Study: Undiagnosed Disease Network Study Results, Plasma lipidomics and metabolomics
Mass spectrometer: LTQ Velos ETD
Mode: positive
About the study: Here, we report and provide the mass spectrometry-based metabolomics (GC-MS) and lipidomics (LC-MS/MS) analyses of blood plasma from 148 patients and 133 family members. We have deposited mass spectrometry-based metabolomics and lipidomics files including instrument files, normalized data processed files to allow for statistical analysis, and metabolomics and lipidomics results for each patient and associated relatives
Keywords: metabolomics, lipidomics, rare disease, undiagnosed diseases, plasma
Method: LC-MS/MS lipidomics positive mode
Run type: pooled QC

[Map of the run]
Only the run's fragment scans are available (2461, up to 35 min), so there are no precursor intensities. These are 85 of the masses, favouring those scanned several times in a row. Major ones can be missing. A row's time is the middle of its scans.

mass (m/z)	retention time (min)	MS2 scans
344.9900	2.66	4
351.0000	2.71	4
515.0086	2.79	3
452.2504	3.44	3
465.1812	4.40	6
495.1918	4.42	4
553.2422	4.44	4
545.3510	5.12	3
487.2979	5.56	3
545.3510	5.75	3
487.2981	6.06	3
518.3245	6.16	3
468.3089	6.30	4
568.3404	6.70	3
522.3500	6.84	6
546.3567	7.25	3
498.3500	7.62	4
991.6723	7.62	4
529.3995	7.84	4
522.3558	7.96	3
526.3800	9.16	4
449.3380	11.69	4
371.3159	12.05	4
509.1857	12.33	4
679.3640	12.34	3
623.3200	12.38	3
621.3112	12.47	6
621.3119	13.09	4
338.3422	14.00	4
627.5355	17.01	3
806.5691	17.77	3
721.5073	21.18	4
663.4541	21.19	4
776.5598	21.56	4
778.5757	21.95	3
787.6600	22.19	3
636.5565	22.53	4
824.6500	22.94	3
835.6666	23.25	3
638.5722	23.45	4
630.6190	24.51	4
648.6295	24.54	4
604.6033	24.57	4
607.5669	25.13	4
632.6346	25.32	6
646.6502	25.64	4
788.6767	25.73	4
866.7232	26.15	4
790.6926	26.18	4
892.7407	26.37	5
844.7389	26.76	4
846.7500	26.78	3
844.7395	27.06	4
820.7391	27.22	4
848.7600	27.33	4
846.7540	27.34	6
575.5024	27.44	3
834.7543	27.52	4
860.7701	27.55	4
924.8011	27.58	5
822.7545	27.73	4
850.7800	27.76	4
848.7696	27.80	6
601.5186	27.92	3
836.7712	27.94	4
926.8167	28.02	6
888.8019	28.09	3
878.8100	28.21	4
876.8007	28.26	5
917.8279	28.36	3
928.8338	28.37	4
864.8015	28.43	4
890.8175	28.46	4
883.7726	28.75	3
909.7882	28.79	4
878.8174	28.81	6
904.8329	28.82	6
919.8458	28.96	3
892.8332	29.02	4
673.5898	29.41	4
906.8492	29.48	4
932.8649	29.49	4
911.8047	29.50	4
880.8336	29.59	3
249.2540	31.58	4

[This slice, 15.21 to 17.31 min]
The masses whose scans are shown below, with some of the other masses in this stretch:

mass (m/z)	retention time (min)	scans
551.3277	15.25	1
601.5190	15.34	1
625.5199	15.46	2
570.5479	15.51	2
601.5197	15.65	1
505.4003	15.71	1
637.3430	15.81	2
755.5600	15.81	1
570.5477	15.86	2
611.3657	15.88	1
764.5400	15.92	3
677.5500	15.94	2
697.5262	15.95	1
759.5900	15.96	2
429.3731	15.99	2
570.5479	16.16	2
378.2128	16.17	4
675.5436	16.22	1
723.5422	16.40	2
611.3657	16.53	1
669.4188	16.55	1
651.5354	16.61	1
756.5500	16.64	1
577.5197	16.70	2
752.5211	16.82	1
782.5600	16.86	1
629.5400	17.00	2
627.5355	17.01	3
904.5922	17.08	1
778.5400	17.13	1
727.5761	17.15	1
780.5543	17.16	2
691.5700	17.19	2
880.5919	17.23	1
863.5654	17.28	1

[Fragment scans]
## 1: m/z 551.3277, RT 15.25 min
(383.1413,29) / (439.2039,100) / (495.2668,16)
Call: [M+H]+ of C34H47O4P; best candidate, uncertain: bis(2,4-ditert-butylphenyl) phenyl phosphate, CC(C)(C)c1ccc(OP(=O)(Oc2ccccc2)Oc2ccc(C(C)(C)C)cc2C(C)(C)C)c(C(C)(C)C)c1. Likely class: Organic phosphoric acids and derivatives.
Chance of each structure for C34H47O4P [M+H]+: 55% bis(2,4-ditert-butylphenyl) phenyl phosphate, CC(C)(C)c1ccc(OP(=O)(Oc2ccccc2)Oc2ccc(C(C)(C)C)cc2C(C)(C)C)c(C(C)(C)C)c1 | 45% not listed
Peaks: 383.1413 C22H24O4P+ | 439.2039 C26H32O4P+ | 495.2668 C30H40O4P+ (C4H8 lost)

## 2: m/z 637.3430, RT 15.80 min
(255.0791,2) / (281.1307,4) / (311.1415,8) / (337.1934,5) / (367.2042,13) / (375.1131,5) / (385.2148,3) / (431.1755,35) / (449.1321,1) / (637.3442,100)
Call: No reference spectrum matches. Tentative formulas, best first: C34H55O7P2+, score 0.46.

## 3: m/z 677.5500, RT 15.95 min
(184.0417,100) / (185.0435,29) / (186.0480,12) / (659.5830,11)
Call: Ion formula probably C37H76N2O6P+. What was isolated is the M+2 isotope of that ion.

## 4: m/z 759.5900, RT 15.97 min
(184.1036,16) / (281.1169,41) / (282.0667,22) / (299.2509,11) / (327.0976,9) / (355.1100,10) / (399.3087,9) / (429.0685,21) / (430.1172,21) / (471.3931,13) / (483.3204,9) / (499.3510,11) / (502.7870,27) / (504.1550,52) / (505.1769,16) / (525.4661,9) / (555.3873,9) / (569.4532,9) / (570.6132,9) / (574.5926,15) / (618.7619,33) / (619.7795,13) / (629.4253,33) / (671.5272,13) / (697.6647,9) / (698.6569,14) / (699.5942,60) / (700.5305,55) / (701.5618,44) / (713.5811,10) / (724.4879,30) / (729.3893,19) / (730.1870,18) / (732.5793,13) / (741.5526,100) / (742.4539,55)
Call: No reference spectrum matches. Tentative formulas, best first: C45H79N2O7+, score 0.08. Precursor loses HCN to 732.5793.

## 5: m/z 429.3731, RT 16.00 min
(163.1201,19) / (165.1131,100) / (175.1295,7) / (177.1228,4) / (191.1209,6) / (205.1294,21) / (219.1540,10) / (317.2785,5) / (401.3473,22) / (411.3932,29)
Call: Composition C29H49O2+; not identified further. A better scan would help confirm this. Much of the strong signal is not assigned to this ion.

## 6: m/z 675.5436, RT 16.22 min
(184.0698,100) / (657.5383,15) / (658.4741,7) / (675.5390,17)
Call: Composition C37H76N2O6P+; not identified further.

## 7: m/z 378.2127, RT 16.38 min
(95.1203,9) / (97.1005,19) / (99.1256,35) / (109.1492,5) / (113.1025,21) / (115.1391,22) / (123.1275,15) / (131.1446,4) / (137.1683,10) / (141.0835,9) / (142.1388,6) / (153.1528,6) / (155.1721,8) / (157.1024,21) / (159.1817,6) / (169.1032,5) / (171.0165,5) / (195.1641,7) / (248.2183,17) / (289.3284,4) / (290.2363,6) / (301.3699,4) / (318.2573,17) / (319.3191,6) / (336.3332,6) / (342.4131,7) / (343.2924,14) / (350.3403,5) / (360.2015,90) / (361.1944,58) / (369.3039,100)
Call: Ion formula probably C17H32NO8+. A better scan would help confirm this.

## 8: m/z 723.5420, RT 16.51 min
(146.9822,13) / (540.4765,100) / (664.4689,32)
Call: Tentatively the lipid SM 34:2;O2 (C39H77N2O6P, [M+Na]+).
Peaks: 146.9822 C2H5NaO4P+ | 664.4689 C36H68NNaO6P+ (C3H9N lost)

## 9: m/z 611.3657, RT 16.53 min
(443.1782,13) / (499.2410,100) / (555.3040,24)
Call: Ion formula probably C40H52O3P+.
Chance of each structure for C40H51O3P [M+H]+: 10% CC(C)(C)c1ccc(OP(Oc2ccc(-c3ccccc3)cc2)Oc2ccc(C(C)(C)C)cc2C(C)(C)C)c(C(C)(C)C)c1 (in silico) | 90% not listed
Peaks: 443.1782 C28H28O3P+ | 499.2410 C32H36O3P+ | 555.3040 C36H44O3P+ (C4H8 lost)

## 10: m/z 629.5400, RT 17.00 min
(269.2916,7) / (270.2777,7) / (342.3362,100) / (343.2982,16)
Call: Ion formula probably C41H71O4+. What was isolated is the M+2 isotope of that ion.

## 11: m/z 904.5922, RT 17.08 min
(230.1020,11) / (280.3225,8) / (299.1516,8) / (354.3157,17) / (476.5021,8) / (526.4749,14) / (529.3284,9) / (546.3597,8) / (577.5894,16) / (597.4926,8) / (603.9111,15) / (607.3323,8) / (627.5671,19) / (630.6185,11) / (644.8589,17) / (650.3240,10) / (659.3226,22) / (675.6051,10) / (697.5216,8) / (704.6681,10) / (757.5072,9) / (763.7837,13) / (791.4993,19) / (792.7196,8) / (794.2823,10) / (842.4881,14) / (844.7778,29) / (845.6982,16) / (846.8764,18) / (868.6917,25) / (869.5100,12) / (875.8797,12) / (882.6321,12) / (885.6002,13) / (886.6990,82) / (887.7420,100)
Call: Ion formula probably C47H87NO13P+. Much of the strong signal is not assigned to this ion.

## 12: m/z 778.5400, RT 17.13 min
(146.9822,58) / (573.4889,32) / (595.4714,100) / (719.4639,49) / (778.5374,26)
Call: Ion formula probably C42H78NNaO8P+.
Peaks: 146.9822 C2H5NaO4P+ | 719.4639 C39H69NaO8P+ (C3H9N lost) | 778.5374 C42H78NNaO8P+ precursor

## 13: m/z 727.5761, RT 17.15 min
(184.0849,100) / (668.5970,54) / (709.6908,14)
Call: C41H80N2O6P+; most likely C41H79N2O6P as [M+H]+. No structure assigned. A better scan would help confirm this.
Peaks: 184.0849 C8H12N2O3+•

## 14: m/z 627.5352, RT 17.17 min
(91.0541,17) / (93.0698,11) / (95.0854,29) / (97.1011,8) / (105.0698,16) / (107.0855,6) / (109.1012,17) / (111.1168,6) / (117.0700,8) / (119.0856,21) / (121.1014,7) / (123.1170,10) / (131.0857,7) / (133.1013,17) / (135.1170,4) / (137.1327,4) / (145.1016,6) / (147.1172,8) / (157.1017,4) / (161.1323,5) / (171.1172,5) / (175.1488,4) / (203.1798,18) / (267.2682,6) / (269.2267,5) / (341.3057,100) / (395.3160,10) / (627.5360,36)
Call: Ion formula probably C41H71O4+.
Peaks: 91.0541 C7H7+ | 93.0698 C7H9+ | 95.0854 C7H11+ | 97.1011 C7H13+ | 105.0698 C8H9+ | 107.0855 C8H11+ | 109.1012 C8H13+ | 111.1168 C8H15+ | 117.0700 C9H9+ | 119.0856 C9H11+ | 121.1014 C9H13+ | 123.1170 C9H15+ | 131.0857 C10H11+ | 133.1013 C10H13+ | 135.1170 C10H15+ | 137.1327 C10H17+ | 145.1016 C11H13+ | 147.1172 C11H15+ | 157.1017 C12H13+ | 161.1323 C12H17+ | 171.1172 C13H15+ | 175.1488 C13H19+ | 203.1798 C15H23+ | 267.2682 C18H35O+ | 269.2267 C20H29+ | 341.3057 C21H41O3+ | 395.3160 C24H43O4+ | 627.5360 C41H71O4+ precursor

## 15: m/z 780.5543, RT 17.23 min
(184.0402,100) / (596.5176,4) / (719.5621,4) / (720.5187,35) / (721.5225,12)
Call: Likely the lipid PC 36:5 (C44H78NO8P, [M+H]+).
Peaks: 184.0402 C11H6NO2+

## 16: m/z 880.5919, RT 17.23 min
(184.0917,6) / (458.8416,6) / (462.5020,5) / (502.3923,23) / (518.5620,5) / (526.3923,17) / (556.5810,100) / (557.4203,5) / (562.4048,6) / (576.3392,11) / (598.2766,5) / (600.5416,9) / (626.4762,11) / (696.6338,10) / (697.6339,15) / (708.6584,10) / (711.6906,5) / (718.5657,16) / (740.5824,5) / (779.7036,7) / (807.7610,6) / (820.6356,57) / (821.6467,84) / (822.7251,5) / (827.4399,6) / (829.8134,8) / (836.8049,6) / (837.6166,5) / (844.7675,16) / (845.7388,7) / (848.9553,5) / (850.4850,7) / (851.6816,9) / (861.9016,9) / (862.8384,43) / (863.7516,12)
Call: Ion formula probably C45H87NO13P+.

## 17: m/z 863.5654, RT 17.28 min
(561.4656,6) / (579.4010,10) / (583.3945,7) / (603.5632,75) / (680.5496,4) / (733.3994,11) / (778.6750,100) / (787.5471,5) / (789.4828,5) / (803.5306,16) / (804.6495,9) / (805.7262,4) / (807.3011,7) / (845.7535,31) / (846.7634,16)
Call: Ion formula probably C45H84O13P+. A better scan would help confirm this. Much of the strong signal is not assigned to this ion.

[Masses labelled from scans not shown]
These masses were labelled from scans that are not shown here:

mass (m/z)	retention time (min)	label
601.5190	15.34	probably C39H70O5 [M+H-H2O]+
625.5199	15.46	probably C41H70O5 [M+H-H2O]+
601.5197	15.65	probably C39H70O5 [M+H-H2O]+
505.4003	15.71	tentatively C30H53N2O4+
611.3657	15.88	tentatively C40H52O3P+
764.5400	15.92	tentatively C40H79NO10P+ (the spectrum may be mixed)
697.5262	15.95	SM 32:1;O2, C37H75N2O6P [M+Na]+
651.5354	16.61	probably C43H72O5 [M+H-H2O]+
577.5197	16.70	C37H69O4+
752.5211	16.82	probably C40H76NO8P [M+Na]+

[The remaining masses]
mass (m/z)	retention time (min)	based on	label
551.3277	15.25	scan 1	tentatively bis(2,4-ditert-butylphenyl) phenyl phosphate, C34H47O4P [M+H]+, usually a lab contaminant
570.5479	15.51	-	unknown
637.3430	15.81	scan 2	unknown
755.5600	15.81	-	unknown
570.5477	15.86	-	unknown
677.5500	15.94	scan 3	perhaps an isotope peak of C37H76N2O6P+
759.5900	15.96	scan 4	unknown
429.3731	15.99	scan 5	probably C29H49O2+ (the spectrum may be mixed)
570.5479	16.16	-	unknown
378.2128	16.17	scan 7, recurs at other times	tentatively C17H32NO8+ (perhaps background, or a peak's tail)
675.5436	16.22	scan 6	probably C37H76N2O6P+
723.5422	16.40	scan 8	tentatively SM 34:2;O2, C39H77N2O6P [M+Na]+
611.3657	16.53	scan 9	tentatively C40H52O3P+
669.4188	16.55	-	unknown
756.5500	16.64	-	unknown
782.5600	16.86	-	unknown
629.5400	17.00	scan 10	perhaps an isotope peak of C41H71O4+
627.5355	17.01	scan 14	tentatively C41H71O4+
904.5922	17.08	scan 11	tentatively C47H87NO13P+ (the spectrum may be mixed)
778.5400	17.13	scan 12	tentatively C42H78NNaO8P+
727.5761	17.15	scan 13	probably C41H79N2O6P [M+H]+
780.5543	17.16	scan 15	likely PC 36:5, C44H78NO8P [M+H]+
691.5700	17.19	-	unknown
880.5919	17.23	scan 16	tentatively C45H87NO13P+
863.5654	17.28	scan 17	tentatively C45H84O13P+ (the spectrum may be mixed)